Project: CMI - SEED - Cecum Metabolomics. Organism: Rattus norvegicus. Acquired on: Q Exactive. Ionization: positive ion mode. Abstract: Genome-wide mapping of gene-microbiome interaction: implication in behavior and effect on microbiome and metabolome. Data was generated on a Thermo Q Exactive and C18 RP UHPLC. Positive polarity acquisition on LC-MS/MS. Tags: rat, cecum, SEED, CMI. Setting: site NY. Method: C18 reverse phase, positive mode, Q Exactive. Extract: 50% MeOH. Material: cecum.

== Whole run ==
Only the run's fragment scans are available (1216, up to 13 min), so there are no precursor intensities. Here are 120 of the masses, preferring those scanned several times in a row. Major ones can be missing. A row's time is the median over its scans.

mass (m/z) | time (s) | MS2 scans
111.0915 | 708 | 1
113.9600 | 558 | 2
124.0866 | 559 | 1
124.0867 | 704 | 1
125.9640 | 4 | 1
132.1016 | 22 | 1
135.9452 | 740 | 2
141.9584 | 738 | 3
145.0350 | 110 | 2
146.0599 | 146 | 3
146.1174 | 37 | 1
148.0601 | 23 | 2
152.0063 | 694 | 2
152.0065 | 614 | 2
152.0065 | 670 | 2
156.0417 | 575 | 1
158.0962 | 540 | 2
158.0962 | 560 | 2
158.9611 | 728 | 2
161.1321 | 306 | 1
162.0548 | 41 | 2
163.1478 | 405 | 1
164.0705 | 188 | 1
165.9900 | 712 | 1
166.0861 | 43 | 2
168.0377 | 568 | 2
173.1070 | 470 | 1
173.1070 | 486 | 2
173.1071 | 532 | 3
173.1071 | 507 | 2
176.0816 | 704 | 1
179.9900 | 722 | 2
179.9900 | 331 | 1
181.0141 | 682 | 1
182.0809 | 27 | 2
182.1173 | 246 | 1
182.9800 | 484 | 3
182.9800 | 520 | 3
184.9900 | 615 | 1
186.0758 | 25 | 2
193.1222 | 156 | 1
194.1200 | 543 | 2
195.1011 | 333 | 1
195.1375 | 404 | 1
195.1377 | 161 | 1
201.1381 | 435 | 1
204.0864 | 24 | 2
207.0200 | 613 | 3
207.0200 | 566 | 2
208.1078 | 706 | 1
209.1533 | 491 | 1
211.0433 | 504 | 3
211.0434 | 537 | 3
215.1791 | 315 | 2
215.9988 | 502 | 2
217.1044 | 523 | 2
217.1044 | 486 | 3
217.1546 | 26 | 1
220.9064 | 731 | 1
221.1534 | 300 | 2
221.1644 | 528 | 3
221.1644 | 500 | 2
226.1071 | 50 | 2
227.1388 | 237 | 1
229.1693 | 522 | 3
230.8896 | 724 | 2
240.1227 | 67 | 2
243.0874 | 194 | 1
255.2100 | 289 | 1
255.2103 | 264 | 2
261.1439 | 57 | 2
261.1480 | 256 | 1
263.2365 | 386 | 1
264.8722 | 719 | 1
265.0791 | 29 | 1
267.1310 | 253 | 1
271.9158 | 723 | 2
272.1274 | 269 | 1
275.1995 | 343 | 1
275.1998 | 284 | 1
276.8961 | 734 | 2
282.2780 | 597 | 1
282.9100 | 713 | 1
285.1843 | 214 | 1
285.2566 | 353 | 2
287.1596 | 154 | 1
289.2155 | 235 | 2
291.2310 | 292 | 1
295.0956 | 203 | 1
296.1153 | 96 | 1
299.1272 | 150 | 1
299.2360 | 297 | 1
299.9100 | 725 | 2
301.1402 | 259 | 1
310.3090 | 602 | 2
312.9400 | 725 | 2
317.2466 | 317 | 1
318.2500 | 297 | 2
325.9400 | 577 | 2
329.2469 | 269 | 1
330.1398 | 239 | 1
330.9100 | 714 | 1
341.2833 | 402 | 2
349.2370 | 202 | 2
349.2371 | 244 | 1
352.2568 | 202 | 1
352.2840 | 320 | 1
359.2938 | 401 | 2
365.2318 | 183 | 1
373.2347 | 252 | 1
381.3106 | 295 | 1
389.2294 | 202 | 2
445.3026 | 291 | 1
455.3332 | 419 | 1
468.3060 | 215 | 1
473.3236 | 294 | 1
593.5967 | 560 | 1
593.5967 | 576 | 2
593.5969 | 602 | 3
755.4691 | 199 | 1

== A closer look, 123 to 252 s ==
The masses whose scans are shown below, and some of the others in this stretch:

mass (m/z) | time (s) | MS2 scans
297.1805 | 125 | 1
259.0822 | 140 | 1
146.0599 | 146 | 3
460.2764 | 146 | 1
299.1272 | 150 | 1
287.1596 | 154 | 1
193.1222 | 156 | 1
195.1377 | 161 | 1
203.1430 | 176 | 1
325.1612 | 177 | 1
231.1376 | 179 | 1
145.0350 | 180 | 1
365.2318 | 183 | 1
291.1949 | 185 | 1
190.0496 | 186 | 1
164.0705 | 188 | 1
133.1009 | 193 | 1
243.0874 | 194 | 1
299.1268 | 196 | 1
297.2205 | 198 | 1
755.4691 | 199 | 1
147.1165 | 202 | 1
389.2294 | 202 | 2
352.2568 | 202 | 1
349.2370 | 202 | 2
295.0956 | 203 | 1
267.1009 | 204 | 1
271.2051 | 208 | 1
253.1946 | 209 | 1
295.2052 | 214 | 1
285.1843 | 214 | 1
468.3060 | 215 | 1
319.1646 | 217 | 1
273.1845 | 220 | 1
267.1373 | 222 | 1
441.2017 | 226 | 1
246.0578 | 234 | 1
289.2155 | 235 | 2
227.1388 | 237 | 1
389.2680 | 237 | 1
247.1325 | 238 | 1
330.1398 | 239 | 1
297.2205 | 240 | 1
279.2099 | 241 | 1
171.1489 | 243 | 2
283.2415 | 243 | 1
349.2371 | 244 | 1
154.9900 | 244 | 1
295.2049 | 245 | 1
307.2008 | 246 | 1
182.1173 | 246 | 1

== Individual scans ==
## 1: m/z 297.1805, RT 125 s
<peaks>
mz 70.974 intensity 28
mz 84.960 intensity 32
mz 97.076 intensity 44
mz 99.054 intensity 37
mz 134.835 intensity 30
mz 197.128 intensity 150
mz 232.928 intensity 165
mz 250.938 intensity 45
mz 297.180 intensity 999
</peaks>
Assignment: Tentative composition C15H25N2O4+. This scan alone may not settle the call.

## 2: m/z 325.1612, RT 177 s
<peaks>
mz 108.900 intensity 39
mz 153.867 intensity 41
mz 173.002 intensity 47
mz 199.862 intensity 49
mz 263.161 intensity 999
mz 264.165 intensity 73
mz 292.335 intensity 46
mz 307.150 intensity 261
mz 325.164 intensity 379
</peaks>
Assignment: Ion C15H26NaO6+, likely [M+Na]+ of C15H26O6; structure open. (p = 0.98).
Annotated peaks: 263.161 = C14H24NaO3+ loss of CH2O3; 307.150 = C15H24NaO5+ loss of H2O; 325.164 = C15H26NaO6+ (precursor)

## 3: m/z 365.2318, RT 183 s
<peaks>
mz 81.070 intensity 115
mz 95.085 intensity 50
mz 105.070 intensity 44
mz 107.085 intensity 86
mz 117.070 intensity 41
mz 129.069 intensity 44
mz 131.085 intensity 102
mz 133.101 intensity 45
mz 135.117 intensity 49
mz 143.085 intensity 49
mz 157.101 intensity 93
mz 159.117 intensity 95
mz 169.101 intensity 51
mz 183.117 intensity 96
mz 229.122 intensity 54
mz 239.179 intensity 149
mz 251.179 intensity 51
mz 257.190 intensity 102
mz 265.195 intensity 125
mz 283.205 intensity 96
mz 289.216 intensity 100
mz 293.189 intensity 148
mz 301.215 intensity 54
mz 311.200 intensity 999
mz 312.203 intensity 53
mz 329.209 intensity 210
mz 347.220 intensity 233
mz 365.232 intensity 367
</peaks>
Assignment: Ion C21H33O5+, likely [M+H]+ of C21H32O5; structure open. (p = 0.85).
Annotated peaks: 81.070 = C6H9+; 95.085 = C7H11+; 105.070 = C8H9+; 107.085 = C8H11+; 117.070 = C9H9+; 129.069 = C10H9+; 131.085 = C10H11+; 133.101 = C10H13+; 135.117 = C10H15+; 143.085 = C11H11+; 157.101 = C12H13+; 159.117 = C12H15+; 169.101 = C13H13+; 183.117 = C14H15+; 239.179 = C18H23+; 251.179 = C19H23+; 257.190 = C18H25O+; 265.195 = C20H25+; 283.205 = C20H27O+; 289.216 = C19H29O2+ loss of C2H4O3; 293.189 = C21H25O+; 301.215 = C20H29O2+ loss of CH2O2 + H2O; 311.200 = C21H27O2+ loss of 3 H2O; 329.209 = C21H29O3+ loss of 2 H2O; 347.220 = C21H31O4+ loss of H2O; 365.232 = C21H33O5+ (precursor)
Possible structures for C21H32O5 [M+H]+ (probability): 3a,11b,21-Trihydroxy-20-oxo-5b-pregnan-18-al, CC12CCC(O)CC1CCC1C2C(O)CC2(C=O)C(C(=O)CO)CCC12, p=0.27; Tetrahydrocortisone, CC12CCC(O)CC1CCC1C2C(=O)CC2(C)C1CCC2(O)C(=O)CO, p=0.16; Tetrahydroaldosterone, CC12CCC(O)CC1CCC1C2C2CC3(C(O)O2)C(C(=O)CO)CCC13, p=0.05; other, p=0.52

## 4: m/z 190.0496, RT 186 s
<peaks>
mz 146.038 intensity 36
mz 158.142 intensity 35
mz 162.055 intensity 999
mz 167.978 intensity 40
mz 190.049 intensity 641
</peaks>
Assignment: Ion C10H8NO3+, likely [M+H]+ of C10H7NO3; structure open. (p = 0.93).
Annotated peaks: 162.055 = C9H8NO2+ loss of CO; 190.049 = C10H8NO3+ (precursor)
Possible structures for C10H7NO3 [M+H]+ (probability): Kynurenic acid, O=C(O)c1cc(=O)c2ccccc2[nH]1, p=0.41; (8-hydroxyquinolin-2-yl) formate, O=COc1ccc2cccc(O)c2n1, p=0.05; 8-hydroxy-2-methylquinoline-5,6-dione, Cc1ccc2c(n1)C(O)=CC(=O)C2=O, p=0.05; other, p=0.49

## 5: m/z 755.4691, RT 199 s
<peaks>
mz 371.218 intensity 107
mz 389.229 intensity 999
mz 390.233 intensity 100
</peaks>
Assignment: Composition C42H68NaO10+; not identified further. (p = 0.95).
Annotated peaks: 371.218 = C21H32NaO4+; 389.229 = C21H34NaO5+

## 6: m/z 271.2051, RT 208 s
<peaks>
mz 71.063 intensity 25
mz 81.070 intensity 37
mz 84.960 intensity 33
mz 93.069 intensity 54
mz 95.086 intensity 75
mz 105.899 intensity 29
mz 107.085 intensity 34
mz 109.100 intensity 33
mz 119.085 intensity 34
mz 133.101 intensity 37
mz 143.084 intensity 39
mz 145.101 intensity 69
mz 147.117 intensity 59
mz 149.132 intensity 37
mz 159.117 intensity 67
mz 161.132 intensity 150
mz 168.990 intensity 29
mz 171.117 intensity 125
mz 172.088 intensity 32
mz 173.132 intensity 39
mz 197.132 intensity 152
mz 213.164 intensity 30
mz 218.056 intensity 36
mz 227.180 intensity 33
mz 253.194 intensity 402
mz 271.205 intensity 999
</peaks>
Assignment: Composition C19H27O+; not identified further. (p = 1.00).
Annotated peaks: 81.070 = C6H9+; 93.069 = C7H9+; 95.086 = C7H11+; 107.085 = C8H11+; 109.100 = C8H13+; 119.085 = C9H11+; 133.101 = C10H13+; 143.084 = C11H11+; 145.101 = C11H13+; 147.117 = C11H15+; 149.132 = C11H17+; 159.117 = C12H15+; 161.132 = C12H17+; 171.117 = C13H15+; 173.132 = C13H17+ loss of C6H10O; 197.132 = C15H17+ loss of C4H10O; 213.164 = C16H21+ loss of C3H6O; 227.180 = C17H23+ loss of C2H4O; 253.194 = C19H25+ loss of H2O; 271.205 = C19H27O+ (precursor)

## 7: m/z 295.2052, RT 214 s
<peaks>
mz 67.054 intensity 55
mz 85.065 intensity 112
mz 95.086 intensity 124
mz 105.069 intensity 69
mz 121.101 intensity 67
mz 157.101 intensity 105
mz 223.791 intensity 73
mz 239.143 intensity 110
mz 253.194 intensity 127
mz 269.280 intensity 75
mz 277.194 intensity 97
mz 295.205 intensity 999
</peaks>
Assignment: Tentative composition C21H27O+. (p = 0.88).
Annotated peaks: 67.054 = C5H7+; 85.065 = C5H9O+; 95.086 = C7H11+; 105.069 = C8H9+; 121.101 = C9H13+; 157.101 = C12H13+; 239.143 = C17H19O+ loss of C4H8; 253.194 = C19H25+ loss of C2H2O; 277.194 = C21H25+ loss of H2O; 295.205 = C21H27O+ (precursor)

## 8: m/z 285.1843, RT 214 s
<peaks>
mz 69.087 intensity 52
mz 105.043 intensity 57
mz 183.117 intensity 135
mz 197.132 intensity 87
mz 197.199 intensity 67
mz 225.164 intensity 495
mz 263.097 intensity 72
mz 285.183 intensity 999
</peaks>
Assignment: Composition C19H25O2+; not identified further. (p = 0.97).
Annotated peaks: 183.117 = C14H15+; 197.132 = C15H17+ loss of C4H8O2; 225.164 = C17H21+ loss of C2H4O2; 285.183 = C19H25O2+ (precursor)
Possible structures for C19H24O2 [M+H]+ (probability): 2-[3-(4-methylphenyl)-1-adamantyl]acetic acid, Cc1ccc(C23CC4CC(CC(CC(=O)O)(C4)C2)C3)cc1, p=0.11; CC(=O)OC1CCC2C3CCC4=CCC=CC4C3=CCC12, p=0.03; C=C1CCC(CC(=O)O)c2c(C)c(C)c(C)c(C)c2C1=C, p=0.03; other, p=0.83

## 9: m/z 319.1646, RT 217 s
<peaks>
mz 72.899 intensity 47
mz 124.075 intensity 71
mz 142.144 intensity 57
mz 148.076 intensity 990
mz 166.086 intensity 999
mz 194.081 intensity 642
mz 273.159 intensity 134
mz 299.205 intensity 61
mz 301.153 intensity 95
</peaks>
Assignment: Ion C17H23N2O4+, likely [M+H]+ of C17H22N2O4; structure open. (p = 0.95).
Annotated peaks: 124.075 = C7H10NO+; 148.076 = C9H10NO+; 166.086 = C9H12NO2+; 194.081 = C10H12NO3+; 273.159 = C16H21N2O2+ loss of CH2O2; 301.153 = C17H21N2O3+ loss of H2O

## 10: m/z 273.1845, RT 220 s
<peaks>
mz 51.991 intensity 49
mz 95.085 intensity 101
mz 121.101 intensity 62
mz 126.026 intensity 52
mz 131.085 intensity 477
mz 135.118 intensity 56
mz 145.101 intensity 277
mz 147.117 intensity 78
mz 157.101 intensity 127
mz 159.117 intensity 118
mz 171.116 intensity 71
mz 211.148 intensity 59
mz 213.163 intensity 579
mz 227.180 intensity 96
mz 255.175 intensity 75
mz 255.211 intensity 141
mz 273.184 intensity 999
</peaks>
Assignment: Composition C18H25O2+; not identified further. (p = 1.00).
Annotated peaks: 95.085 = C7H11+; 121.101 = C9H13+; 131.085 = C10H11+; 135.118 = C10H15+; 145.101 = C11H13+; 147.117 = C11H15+; 157.101 = C12H13+; 159.117 = C12H15+; 171.116 = C13H15+; 211.148 = C16H19+ loss of C2H6O2; 213.163 = C16H21+ loss of C2H4O2; 255.175 = C18H23O+ loss of H2O; 273.184 = C18H25O2+ (precursor)

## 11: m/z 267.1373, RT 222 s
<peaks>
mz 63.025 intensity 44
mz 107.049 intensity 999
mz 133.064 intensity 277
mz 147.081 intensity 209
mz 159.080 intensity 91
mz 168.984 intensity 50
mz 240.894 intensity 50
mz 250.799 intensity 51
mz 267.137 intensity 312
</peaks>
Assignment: Composition C18H19O2+; not identified further. (p = 1.00).
Annotated peaks: 107.049 = C7H7O+; 133.064 = C9H9O+; 147.081 = C10H11O+; 159.080 = C11H11O+; 267.137 = C18H19O2+ (precursor)

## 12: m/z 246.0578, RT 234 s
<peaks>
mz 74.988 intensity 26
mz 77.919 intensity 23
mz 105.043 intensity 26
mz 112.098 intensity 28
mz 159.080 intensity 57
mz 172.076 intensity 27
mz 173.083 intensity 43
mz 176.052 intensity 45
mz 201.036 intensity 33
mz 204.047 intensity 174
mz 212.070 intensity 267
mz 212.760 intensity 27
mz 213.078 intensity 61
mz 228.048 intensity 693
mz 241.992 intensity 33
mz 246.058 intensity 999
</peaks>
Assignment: Ion C13H12NO2S+, likely [M+H]+ of C13H11NO2S; structure open. (p = 0.93).
Annotated peaks: 159.080 = C11H11O+ loss of C2HNOS; 176.052 = C10H10NS+ loss of C3H2O2; 201.036 = C12H9OS+ loss of CH3NO; 204.047 = C11H10NOS+ loss of C2H2O; 212.070 = C13H10NO2+ loss of H2S; 228.048 = C13H10NOS+ loss of H2O; 246.058 = C13H12NO2S+ (precursor)

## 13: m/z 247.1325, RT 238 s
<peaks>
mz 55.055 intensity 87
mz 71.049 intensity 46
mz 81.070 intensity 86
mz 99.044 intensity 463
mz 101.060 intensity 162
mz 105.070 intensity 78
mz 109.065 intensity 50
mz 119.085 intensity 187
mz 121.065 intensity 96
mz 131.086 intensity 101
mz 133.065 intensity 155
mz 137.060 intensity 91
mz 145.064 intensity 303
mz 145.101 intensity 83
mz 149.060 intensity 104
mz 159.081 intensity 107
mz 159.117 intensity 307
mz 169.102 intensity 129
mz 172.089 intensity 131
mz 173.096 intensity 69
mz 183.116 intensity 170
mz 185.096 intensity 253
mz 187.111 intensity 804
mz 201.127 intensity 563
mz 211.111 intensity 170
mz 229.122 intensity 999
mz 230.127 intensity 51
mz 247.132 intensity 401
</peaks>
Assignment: Composition C15H19O3+; not identified further. (p = 1.00).
Annotated peaks: 55.055 = C4H7+; 71.049 = C4H7O+; 81.070 = C6H9+; 99.044 = C5H7O2+; 101.060 = C5H9O2+; 105.070 = C8H9+; 109.065 = C7H9O+; 119.085 = C9H11+; 121.065 = C8H9O+; 131.086 = C10H11+; 133.065 = C9H9O+; 137.060 = C8H9O2+; 145.064 = C10H9O+; 145.101 = C11H13+; 149.060 = C9H9O2+ loss of C6H10O; 159.081 = C11H11O+ loss of C4H8O2; 159.117 = C12H15+ loss of C3H4O3; 169.102 = C13H13+ loss of C2H6O3; 172.089 = C12H12O+•; 173.096 = C12H13O+ loss of C3H6O2; 183.116 = C14H15+ loss of CH2O2 + H2O; 185.096 = C13H13O+ loss of C2H6O2; 187.111 = C13H15O+ loss of C2H4O2; 201.127 = C14H17O+ loss of CH2O2; 211.111 = C15H15O+ loss of 2 H2O; 229.122 = C15H17O2+ loss of H2O; 247.132 = C15H19O3+ (precursor)

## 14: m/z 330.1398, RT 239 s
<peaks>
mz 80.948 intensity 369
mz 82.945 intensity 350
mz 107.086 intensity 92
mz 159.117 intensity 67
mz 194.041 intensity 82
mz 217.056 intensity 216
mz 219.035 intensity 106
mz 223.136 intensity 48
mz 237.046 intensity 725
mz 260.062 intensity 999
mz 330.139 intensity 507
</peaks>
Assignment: Composition C12H20N5O6+; not identified further. This ion alone may not settle the call.

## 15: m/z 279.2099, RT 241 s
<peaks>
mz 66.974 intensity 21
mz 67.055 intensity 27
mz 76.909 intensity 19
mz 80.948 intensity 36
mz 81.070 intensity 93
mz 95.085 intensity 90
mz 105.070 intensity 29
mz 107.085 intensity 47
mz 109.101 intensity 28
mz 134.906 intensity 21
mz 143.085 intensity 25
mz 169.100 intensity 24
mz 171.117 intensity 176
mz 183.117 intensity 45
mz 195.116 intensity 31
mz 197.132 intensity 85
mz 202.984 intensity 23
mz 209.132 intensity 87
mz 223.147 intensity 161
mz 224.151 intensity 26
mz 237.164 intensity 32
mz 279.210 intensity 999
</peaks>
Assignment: Tentative composition C21H27+. (p = 0.64).
Annotated peaks: 67.055 = C5H7+; 81.070 = C6H9+; 95.085 = C7H11+; 105.070 = C8H9+; 107.085 = C8H11+; 109.101 = C8H13+; 143.085 = C11H11+; 169.100 = C13H13+; 171.117 = C13H15+; 183.117 = C14H15+ loss of C7H12; 195.116 = C15H15+ loss of C6H12; 197.132 = C15H17+ loss of C6H10; 209.132 = C16H17+ loss of C5H10; 223.147 = C17H19+ loss of C4H8; 237.164 = C18H21+ loss of C3H6; 279.210 = C21H27+ (precursor)

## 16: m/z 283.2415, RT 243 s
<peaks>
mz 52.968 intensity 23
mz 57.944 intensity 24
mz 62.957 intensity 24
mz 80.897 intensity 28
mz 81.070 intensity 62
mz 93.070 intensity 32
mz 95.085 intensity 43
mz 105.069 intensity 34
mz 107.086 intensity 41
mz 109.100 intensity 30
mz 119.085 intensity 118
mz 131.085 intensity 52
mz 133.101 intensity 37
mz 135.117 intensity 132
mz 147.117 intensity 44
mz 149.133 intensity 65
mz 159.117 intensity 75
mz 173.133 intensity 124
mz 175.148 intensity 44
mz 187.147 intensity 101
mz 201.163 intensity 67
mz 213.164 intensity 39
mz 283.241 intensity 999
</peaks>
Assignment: Composition C21H31+; not identified further. (p = 0.95).
Annotated peaks: 81.070 = C6H9+; 93.070 = C7H9+; 95.085 = C7H11+; 105.069 = C8H9+; 107.086 = C8H11+; 109.100 = C8H13+; 119.085 = C9H11+; 131.085 = C10H11+; 133.101 = C10H13+; 135.117 = C10H15+; 147.117 = C11H15+; 149.133 = C11H17+; 159.117 = C12H15+; 173.133 = C13H17+; 175.148 = C13H19+; 187.147 = C14H19+ loss of C7H12; 201.163 = C15H21+ loss of C6H10; 213.164 = C16H21+ loss of C5H10; 283.241 = C21H31+ (precursor)
Possible structures for C21H34O2 [M+H-2H2O]+ (probability): C=CC1CCC2C3C(O)CC4CC(O)CCC4(C)C3CCC12C, p=0.15; C=CC1CCC2C3CCC4CC(O)CCC4(C)C3CC(O)C12C, p=0.09; other, p=0.76

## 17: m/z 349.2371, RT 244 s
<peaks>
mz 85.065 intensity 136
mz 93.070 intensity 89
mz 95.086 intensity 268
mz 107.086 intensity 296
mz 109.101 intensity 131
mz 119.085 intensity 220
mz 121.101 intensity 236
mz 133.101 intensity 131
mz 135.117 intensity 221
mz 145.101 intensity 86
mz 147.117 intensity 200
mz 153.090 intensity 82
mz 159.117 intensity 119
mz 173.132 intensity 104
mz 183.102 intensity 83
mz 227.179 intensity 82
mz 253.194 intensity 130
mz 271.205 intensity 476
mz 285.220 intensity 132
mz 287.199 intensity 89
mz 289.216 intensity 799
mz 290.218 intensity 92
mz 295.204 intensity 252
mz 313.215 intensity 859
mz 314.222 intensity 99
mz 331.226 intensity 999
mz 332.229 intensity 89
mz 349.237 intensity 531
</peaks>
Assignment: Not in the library, but it fragments like a known compound (C=CC1(C)CC(O)C2(CCC3C(C)(C(=O)O)CCCC3(C)C2=O)C1) offset by +14.0157 = +CH2. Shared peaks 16, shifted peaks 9. That gives C21H32O4 ([M+H]+). The scaffold is a hypothesis.
Annotated peaks: 107.086 = C8H11+; 109.101 = C8H13+; 119.085 = C9H11+; 121.101 = C9H13+; 133.101 = C10H13+; 135.117 = C10H15+; 145.101 = C11H13+; 147.117 = C11H15+; 159.117 = C12H15+; 173.132 = C13H17+; 227.179 = C17H23+; 253.194 = C19H25+; 271.205 = C19H27O+ loss of C2H6O3; 285.220 = C20H29O+ loss of CH2O2 + H2O; 289.216 = C19H29O2+ loss of C2H4O2; 313.215 = C21H29O2+ loss of 2 H2O; 331.226 = C21H31O3+ loss of H2O; 349.237 = C21H33O4+ (precursor)

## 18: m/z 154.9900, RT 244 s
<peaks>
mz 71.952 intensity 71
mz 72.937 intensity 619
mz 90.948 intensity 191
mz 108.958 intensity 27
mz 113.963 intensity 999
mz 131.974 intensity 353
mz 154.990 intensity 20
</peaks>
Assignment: Likely inorganic or metal-containing ion. (p = 0.80)

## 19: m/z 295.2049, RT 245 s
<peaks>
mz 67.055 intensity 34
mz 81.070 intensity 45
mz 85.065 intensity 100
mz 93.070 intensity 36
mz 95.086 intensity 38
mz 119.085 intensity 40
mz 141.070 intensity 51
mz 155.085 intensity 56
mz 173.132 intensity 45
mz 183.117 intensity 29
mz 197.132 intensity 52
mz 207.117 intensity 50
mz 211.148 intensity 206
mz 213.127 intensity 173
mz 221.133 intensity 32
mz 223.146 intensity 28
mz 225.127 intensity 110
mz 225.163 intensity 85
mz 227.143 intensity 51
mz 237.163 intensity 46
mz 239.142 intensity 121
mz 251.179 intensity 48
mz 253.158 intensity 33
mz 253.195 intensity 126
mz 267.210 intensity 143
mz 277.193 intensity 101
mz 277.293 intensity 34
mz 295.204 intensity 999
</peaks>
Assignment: Composition C21H27O+; not identified further. (p = 0.92).
Annotated peaks: 67.055 = C5H7+; 81.070 = C6H9+; 85.065 = C5H9O+; 93.070 = C7H9+; 95.086 = C7H11+; 119.085 = C9H11+; 141.070 = C11H9+; 155.085 = C12H11+; 173.132 = C13H17+; 183.117 = C14H15+; 197.132 = C15H17+ loss of C6H10O; 207.117 = C16H15+ loss of C5H12O; 211.148 = C16H19+ loss of C5H8O; 213.127 = C15H17O+ loss of C6H10; 225.127 = C16H17O+ loss of C5H10; 225.163 = C17H21+ loss of C4H6O; 227.143 = C16H19O+ loss of C5H8; 237.163 = C18H21+ loss of C3H6O; 239.142 = C17H19O+ loss of C4H8; 251.179 = C19H23+ loss of C2H4O; 253.158 = C18H21O+ loss of C3H6; 253.195 = C19H25+ loss of C2H2O; 267.210 = C20H27+ loss of CO; 295.204 = C21H27O+ (precursor)

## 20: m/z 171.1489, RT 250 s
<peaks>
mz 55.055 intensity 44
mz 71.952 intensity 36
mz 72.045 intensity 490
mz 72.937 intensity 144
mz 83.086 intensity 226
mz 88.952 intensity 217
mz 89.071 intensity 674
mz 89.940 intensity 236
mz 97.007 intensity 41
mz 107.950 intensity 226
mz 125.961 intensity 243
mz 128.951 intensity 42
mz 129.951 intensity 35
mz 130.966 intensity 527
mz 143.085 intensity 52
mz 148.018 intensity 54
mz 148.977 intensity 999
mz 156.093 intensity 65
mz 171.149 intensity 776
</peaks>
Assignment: Tentative composition C9H19N2O+.

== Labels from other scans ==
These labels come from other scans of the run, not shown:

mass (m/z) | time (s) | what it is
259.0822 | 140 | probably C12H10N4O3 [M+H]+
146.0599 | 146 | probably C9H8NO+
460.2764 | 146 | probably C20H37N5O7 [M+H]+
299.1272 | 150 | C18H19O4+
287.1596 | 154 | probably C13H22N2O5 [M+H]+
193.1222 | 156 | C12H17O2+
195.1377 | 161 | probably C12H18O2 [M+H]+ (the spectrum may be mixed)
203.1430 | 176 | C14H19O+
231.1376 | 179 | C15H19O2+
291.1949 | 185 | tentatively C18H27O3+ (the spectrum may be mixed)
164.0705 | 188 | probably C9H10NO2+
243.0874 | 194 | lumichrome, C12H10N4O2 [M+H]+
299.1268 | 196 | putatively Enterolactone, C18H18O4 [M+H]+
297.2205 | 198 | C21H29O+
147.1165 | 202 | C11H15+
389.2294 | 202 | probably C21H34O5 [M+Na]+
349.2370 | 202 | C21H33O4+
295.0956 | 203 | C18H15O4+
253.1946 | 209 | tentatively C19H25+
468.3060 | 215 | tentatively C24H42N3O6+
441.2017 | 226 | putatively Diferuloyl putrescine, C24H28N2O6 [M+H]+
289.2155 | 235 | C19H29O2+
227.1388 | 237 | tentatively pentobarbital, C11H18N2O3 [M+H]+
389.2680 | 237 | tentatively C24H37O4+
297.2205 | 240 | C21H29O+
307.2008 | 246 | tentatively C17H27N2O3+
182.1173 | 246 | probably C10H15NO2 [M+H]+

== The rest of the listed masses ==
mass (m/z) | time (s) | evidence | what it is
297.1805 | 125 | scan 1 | tentatively C15H25N2O4+
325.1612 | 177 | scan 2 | probably C15H26O6 [M+Na]+
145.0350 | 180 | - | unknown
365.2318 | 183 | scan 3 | probably C21H32O5 [M+H]+
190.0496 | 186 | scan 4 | probably C10H7NO3 [M+H]+
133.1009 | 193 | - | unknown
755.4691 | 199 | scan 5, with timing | probably [2M+Na]+ of the molecule that gives 389.2294 (C21H34O5)
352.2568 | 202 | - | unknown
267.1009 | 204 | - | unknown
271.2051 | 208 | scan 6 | C19H27O+
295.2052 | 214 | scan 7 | tentatively C21H27O+
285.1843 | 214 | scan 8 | C19H25O2+
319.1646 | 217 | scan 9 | probably C17H22N2O4 [M+H]+
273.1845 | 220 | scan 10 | C18H25O2+
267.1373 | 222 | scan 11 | C18H19O2+
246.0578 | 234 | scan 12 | probably C13H11NO2S [M+H]+
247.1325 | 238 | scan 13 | C15H19O3+
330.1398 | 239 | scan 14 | probably C12H20N5O6+
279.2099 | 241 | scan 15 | tentatively C21H27+
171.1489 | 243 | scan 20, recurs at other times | tentatively C9H19N2O+ (perhaps background, or a peak's tail)
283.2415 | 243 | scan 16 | C21H31+
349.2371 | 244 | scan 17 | probably C21H32O4 [M+H]+
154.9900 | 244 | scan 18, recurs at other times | probably an inorganic or metal-containing ion (perhaps background, or a peak's tail)
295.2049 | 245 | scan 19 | C21H27O+

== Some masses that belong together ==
- At 202 s, 2 masses probably come from one molecule, C21H34O5: 389.2294 [M+Na]+ and 755.4691 [2M+Na]+.